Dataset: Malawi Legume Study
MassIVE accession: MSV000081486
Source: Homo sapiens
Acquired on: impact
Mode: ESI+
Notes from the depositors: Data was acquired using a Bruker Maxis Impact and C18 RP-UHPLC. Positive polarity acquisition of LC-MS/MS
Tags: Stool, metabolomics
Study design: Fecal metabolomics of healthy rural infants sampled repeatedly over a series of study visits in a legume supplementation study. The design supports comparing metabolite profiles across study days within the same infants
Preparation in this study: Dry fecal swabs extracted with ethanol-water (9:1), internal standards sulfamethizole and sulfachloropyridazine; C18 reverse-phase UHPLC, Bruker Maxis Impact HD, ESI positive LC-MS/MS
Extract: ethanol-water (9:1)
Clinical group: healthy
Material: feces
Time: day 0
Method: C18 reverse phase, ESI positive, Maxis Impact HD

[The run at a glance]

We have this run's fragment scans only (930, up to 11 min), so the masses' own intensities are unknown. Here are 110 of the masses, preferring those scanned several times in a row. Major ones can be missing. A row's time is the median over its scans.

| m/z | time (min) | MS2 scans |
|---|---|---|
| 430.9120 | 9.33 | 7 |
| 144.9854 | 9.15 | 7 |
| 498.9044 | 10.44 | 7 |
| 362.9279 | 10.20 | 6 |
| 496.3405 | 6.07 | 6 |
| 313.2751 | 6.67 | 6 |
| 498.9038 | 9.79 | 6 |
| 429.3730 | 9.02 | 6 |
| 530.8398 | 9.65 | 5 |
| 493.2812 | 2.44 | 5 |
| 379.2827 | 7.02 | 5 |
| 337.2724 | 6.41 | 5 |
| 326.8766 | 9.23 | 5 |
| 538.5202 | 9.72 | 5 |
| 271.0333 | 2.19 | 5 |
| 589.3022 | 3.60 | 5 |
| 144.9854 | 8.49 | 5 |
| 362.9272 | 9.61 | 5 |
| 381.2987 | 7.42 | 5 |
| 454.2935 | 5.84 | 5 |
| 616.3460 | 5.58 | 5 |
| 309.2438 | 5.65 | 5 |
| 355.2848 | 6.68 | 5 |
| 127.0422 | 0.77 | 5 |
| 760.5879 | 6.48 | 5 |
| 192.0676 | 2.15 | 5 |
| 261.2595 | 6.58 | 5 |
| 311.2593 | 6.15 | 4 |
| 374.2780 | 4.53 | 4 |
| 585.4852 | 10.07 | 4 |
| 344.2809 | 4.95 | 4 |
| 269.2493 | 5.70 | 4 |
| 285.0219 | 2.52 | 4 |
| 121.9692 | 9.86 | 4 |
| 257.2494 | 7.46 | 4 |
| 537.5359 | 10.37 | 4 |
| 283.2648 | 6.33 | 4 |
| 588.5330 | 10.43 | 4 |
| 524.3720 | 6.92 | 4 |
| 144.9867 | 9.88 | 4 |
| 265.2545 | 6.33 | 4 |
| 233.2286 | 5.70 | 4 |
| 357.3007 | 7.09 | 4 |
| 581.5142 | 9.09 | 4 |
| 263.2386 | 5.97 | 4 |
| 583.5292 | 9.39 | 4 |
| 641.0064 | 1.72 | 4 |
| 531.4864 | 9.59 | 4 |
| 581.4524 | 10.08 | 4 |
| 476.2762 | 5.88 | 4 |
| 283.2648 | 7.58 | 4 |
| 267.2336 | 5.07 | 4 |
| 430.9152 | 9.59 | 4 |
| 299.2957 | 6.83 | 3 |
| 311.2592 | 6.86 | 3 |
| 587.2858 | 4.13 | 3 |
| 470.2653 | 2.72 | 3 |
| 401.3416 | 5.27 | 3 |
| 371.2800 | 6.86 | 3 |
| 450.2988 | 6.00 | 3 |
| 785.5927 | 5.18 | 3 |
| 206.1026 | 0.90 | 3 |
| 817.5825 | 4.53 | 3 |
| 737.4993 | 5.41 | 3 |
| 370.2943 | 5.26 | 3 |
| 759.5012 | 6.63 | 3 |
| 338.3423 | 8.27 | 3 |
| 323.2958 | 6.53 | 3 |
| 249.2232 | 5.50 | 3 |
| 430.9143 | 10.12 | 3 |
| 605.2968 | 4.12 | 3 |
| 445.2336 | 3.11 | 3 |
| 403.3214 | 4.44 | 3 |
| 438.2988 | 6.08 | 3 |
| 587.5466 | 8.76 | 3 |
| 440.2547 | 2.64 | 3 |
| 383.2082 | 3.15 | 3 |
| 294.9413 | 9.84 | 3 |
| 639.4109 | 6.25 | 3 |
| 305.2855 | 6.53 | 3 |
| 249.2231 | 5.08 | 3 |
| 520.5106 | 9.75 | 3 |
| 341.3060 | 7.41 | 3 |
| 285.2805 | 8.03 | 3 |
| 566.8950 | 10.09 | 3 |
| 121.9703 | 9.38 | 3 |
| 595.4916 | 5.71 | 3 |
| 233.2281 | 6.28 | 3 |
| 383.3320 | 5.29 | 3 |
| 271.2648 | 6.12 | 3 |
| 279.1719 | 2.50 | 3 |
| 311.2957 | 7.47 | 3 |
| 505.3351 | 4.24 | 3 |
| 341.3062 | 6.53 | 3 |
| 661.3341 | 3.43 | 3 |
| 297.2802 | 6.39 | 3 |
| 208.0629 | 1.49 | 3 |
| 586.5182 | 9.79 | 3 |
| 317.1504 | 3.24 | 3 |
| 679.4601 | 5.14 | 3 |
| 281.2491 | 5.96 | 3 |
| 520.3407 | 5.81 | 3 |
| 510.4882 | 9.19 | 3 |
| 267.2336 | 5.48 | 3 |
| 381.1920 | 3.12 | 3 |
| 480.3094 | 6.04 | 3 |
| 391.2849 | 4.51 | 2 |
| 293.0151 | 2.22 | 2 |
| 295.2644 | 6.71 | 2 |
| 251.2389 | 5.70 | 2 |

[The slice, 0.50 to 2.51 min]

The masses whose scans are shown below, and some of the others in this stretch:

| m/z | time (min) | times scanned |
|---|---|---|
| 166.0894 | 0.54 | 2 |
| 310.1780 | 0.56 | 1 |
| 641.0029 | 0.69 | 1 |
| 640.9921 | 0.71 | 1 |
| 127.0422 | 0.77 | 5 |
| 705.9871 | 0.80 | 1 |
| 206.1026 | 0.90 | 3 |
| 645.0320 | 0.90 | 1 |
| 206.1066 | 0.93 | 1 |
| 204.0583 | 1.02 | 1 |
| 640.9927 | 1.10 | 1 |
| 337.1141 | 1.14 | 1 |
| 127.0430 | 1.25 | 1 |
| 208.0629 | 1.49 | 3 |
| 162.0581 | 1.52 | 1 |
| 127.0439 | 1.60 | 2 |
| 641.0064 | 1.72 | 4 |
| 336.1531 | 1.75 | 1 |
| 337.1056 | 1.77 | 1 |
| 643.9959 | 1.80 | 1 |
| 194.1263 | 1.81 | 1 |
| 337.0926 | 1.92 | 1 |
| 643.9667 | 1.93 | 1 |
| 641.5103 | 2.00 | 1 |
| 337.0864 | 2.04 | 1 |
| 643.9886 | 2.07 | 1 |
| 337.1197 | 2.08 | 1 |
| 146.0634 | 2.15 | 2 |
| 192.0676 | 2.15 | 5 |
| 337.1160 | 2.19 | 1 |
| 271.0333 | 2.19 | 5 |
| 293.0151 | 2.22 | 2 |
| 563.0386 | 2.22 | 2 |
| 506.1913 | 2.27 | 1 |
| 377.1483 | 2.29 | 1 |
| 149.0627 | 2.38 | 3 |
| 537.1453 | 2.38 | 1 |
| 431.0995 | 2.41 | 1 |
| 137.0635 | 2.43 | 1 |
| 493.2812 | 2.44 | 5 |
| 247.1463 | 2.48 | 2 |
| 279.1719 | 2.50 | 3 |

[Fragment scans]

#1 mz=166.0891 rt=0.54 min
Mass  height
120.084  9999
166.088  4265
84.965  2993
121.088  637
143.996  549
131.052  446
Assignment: Ion formula probably C6H16NO2S+. This scan alone may not settle the call.
Peak formulas, by exact mass:
  m/z 120.084 C5H14NS+ (CH2O2 lost)
  m/z 131.052 C6H11OS+ (H2O + NH3 lost)
  m/z 166.088 C6H16NO2S+ precursor

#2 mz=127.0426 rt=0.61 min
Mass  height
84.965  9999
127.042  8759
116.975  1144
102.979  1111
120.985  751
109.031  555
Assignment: Reads as inorganic or metal-containing ion.

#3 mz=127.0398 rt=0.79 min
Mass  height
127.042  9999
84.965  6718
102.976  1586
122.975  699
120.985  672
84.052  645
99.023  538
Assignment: Reads as inorganic or metal-containing ion.

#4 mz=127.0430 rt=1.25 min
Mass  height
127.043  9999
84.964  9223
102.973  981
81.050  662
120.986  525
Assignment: Reads as inorganic or metal-containing ion.

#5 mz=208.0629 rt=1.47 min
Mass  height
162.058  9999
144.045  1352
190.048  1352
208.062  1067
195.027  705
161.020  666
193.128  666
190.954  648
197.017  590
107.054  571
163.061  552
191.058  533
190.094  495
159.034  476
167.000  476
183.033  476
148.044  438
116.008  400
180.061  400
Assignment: Likely formula C7H13NO4S ([M+H]+, ion C7H14NO4S+). Class: Carboxylic acids and derivatives. This scan alone may not settle the call.
Peak formulas, by exact mass:
  m/z 107.054 C4H11OS+ (C3H3NO3 lost)
  m/z 162.058 C6H12NO2S+ (CH2O2 lost)
  m/z 208.062 C7H14NO4S+ precursor

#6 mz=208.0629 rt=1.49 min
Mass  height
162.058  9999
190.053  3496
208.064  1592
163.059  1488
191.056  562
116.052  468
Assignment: Ion formula probably C7H14NO4S+. This scan alone may not settle the call.
Peak formulas, by exact mass:
  m/z 116.052 C5H10NS+ (C2H4O4 lost)
  m/z 162.058 C6H12NO2S+ (CH2O2 lost)
  m/z 190.053 C7H12NO3S+ (H2O lost)
  m/z 208.064 C7H14NO4S+ precursor

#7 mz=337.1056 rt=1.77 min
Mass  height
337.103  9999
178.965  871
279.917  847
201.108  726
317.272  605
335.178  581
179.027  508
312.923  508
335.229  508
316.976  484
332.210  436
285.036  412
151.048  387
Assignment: Ion formula probably C18H18NaO5+. Another ion of the same compound would help confirm this.

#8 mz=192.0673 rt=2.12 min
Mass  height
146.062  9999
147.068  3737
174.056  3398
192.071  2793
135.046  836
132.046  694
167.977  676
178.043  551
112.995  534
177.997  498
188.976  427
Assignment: Ion formula probably C10H10NO3+. This scan alone may not settle the call.

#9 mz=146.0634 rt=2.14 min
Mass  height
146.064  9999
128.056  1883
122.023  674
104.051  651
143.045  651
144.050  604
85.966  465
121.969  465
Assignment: Ion formula probably C6H12NOS+. This scan alone may not settle the call.

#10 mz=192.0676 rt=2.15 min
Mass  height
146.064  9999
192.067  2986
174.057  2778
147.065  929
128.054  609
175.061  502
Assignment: Precursor loses H2O to 174.057. Candidate ion formulas, none certain: C7H14NO3S+, score 0.65. The first would be C7H13NO3S as [M+H]+. Under C7H14NO3S+: fragment formulas: 146.064 C6H12NOS+, 128.054 C6H10NS+. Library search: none.

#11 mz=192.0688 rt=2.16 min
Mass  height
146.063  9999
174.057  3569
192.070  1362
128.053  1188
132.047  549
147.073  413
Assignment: Likely formula C7H13NO3S ([M+H]+, ion C7H14NO3S+). Class: Carboxylic acids and derivatives. This scan alone may not settle the call.
Peak formulas, by exact mass:
  m/z 128.053 C6H10NS+ (CH2O2 + H2O lost)
  m/z 132.047 C5H10NOS+ (C2H4O2 lost)
  m/z 146.063 C6H12NOS+ (CH2O2 lost)
  m/z 192.070 C7H14NO3S+ precursor

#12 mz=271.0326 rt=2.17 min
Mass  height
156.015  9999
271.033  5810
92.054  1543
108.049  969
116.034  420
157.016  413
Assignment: sulfamethizole, Cc1nnc(NS(=O)(=O)c2ccc(N)cc2)s1; C9H10N4O2S2, [M+H]+. No standard was run.

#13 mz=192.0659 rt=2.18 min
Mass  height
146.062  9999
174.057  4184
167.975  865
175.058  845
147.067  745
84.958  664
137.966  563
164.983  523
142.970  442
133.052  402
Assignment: The ion is C10H10NO3+. This scan alone may not settle the call.

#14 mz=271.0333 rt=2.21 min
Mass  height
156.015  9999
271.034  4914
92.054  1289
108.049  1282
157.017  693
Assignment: sulfamethizole, Cc1nnc(NS(=O)(=O)c2ccc(N)cc2)s1; C9H10N4O2S2, [M+H]+. No standard was run.

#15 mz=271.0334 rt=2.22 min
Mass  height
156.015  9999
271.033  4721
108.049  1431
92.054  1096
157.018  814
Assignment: sulfamethizole, Cc1nnc(NS(=O)(=O)c2ccc(N)cc2)s1; C9H10N4O2S2, [M+H]+. No standard was run.

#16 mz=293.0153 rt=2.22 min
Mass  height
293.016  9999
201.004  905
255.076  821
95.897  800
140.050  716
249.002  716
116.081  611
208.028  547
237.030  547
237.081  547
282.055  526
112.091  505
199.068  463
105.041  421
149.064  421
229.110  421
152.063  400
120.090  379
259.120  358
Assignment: Elutes with scan 12, and the two masses fit one molecule, C9H10N4O2S2, as [M+H]+ there and [M+Na]+ here. That would make the ion C9H10N4NaO2S2+.

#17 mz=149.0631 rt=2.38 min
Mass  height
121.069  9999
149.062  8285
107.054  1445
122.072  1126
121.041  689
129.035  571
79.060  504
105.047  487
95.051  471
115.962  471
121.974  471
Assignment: Ion formula probably C6H13O2S+. This scan alone may not settle the call.
Peak formulas, by exact mass:
  m/z 121.069 C5H13OS+ (CO lost)
  m/z 149.062 C6H13O2S+ precursor

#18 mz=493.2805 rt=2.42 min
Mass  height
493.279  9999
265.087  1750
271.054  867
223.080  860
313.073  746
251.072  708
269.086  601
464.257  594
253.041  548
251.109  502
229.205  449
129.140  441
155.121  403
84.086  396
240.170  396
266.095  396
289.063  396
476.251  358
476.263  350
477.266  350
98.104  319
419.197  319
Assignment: Tentatively O=C1C2c3cc(ccc3OC2c2ccc(O)cc2)C2CC(O)=NCCCN1CCCCNCCCN2 or a related isomer (C28H36N4O4, [M+H]+). This scan alone may not settle the call.
Peak formulas, by exact mass:
  m/z 240.170 C12H22N3O2+
  m/z 251.109 C17H15O2+
  m/z 265.087 C17H13O3+
  m/z 266.095 C20H12N+
  m/z 419.197 C25H27N2O4+ (C3H10N2 lost)
  m/z 464.257 C27H34N3O4+ (CH3N lost)
  m/z 476.251 C28H34N3O4+ (NH3 lost)
  m/z 493.279 C28H37N4O4+ precursor
Structure candidates for C28H36N4O4 [M+H]+, most likely first:
  O=C1C2c3cc(ccc3OC2c2ccc(O)cc2)C2CC(O)=NCCCN1CCCCNCCCN2 0.34
  O=C1CC2NCCCNCCCCN(CCCN1)C(=O)C1c3c(cccc32)OC1c1ccc(O)cc1 0.10
  O=C1CC2NCCCNCCCCN(CCCN1)C(=O)C=Cc1ccc(O)c(c1)Oc1ccc2cc1 0.05
  something else 0.51

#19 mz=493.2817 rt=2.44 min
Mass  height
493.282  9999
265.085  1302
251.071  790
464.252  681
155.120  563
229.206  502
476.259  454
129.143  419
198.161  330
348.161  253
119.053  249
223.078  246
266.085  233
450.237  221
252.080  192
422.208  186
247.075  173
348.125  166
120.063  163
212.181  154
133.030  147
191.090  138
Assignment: Likely formula C28H36N4O4 ([M+H]+, ion C28H37N4O4+).
Peak formulas, by exact mass:
  m/z 133.030 C8H5O2+
  m/z 198.161 C10H20N3O+
  m/z 247.075 C17H11O2+
  m/z 251.071 C16H11O3+
  m/z 252.080 C19H10N+
  m/z 265.085 C17H13O3+
  m/z 348.125 C21H18NO4+ (C7H19N3 lost)
  m/z 348.161 C22H22NO3+ (C6H15N3O lost)
  m/z 422.208 C24H28N3O4+ (C4H9N lost)
  m/z 450.237 C26H32N3O4+ (C2H5N lost)
  m/z 464.252 C27H34N3O4+ (CH3N lost)
  m/z 493.282 C28H37N4O4+ precursor
Structure candidates for C28H36N4O4 [M+H]+, most likely first:
  O=C1C2c3cc(ccc3OC2c2ccc(O)cc2)C2CC(O)=NCCCN1CCCCNCCCN2 0.27
  O=C1CC2NCCCNCCCCN(CCCN1)C(=O)C=Cc1ccc(O)c(c1)Oc1ccc2cc1 0.15
  O=C1CC2NCCCNCCCCN(CCCN1)C(=O)C1c3c(cccc32)OC1c1ccc(O)cc1 0.14
  something else 0.44

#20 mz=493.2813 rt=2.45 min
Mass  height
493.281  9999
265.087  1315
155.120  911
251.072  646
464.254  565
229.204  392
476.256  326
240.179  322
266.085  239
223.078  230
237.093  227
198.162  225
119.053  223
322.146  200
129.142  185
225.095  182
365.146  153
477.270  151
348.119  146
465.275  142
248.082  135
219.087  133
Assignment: Likely formula C28H36N4O4 ([M+H]+, ion C28H37N4O4+).
Peak formulas, by exact mass:
  m/z 219.087 C10H11N4O2+
  m/z 248.082 C15H10N3O+
  m/z 251.072 C16H11O3+
  m/z 265.087 C17H13O3+
  m/z 322.146 C20H20NO3+ (C8H17N3O lost)
  m/z 464.254 C27H34N3O4+ (CH3N lost)
  m/z 476.256 C28H34N3O4+ (NH3 lost)
  m/z 493.281 C28H37N4O4+ precursor
Structure candidates for C28H36N4O4 [M+H]+, most likely first:
  O=C1C2c3cc(ccc3OC2c2ccc(O)cc2)C2CC(O)=NCCCN1CCCCNCCCN2 0.27
  O=C1CC2NCCCNCCCCN(CCCN1)C(=O)C=Cc1ccc(O)c(c1)Oc1ccc2cc1 0.15
  O=C1CC2NCCCNCCCCN(CCCN1)C(=O)C1c3c(cccc32)OC1c1ccc(O)cc1 0.14
  something else 0.44

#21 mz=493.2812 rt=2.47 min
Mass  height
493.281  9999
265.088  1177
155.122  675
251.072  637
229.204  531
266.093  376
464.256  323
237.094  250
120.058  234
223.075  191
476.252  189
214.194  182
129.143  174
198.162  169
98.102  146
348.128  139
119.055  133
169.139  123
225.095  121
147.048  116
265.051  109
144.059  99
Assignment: Likely formula C28H36N4O4 ([M+H]+, ion C28H37N4O4+).
Peak formulas, by exact mass:
  m/z 223.075 C15H11O2+
  m/z 251.072 C16H11O3+
  m/z 464.256 C27H34N3O4+ (CH3N lost)
  m/z 476.252 C28H34N3O4+ (NH3 lost)
  m/z 493.281 C28H37N4O4+ precursor
Structure candidates for C28H36N4O4 [M+H]+, most likely first:
  O=C1C2c3cc(ccc3OC2c2ccc(O)cc2)C2CC(O)=NCCCN1CCCCNCCCN2 0.27
  O=C1CC2NCCCNCCCCN(CCCN1)C(=O)C=Cc1ccc(O)c(c1)Oc1ccc2cc1 0.15
  O=C1CC2NCCCNCCCCN(CCCN1)C(=O)C1c3c(cccc32)OC1c1ccc(O)cc1 0.14
  something else 0.44

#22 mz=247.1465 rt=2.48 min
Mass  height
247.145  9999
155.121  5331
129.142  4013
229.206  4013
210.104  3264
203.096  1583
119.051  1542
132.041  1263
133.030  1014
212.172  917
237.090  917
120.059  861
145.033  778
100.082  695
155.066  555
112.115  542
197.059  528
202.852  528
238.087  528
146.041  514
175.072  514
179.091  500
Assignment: Ion formula probably C14H19N2O2+. This scan alone may not settle the call. Some main peaks are unassigned, so the spectrum may be mixed.

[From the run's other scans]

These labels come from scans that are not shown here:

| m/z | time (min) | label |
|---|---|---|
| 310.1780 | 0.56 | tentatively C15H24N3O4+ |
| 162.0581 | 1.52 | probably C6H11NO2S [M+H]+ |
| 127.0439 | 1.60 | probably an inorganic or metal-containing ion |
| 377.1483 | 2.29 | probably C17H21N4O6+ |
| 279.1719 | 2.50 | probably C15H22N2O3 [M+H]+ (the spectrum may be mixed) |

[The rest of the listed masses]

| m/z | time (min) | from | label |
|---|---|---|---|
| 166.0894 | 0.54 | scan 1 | tentatively C6H16NO2S+ |
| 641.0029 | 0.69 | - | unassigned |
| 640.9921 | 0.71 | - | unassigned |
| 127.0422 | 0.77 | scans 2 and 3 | probably an inorganic or metal-containing ion |
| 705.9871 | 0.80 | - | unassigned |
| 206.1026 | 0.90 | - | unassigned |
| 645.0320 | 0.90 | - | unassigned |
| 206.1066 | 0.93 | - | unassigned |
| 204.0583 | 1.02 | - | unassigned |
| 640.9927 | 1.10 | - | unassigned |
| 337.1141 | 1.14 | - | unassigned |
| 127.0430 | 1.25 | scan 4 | probably an inorganic or metal-containing ion |
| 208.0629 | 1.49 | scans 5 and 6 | probably C7H13NO4S [M+H]+ |
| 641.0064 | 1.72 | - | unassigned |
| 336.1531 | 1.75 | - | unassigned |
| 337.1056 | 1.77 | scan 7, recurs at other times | tentatively C18H18NaO5+ (perhaps background, or a peak's tail) |
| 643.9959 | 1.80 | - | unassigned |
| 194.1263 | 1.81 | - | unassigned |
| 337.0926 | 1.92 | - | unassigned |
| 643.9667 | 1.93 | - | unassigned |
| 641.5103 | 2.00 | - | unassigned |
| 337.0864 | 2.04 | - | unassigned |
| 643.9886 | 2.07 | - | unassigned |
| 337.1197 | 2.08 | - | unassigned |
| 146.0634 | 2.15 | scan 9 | tentatively C6H12NOS+ |
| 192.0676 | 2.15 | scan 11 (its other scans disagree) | probably C7H13NO3S [M+H]+ |
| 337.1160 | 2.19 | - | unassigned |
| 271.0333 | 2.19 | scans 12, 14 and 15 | likely sulfamethizole, C9H10N4O2S2 [M+H]+, often an added standard |
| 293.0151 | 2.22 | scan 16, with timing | probably [M+Na]+ of the molecule that gives 271.0333 (likely sulfamethizole), often an added standard |
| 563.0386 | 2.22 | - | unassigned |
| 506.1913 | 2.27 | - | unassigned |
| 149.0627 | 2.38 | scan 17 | tentatively C6H13O2S+ |
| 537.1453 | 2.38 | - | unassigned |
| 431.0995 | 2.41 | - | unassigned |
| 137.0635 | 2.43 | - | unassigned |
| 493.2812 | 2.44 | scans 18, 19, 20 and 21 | tentatively O=C1C2c3cc(ccc3OC2c2ccc(O)cc2)C2CC(O)=NCCCN1CCCCNCCCN2 or an isomer, C28H36N4O4 [M+H]+ |
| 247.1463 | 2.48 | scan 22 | tentatively C14H19N2O2+ (the spectrum may be mixed) |

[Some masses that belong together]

- At 2.19 min, 2 masses probably come from one molecule, likely sulfamethizole (C9H10N4O2S2), often an added standard: 271.0333 [M+H]+ and 293.0151 [M+Na]+.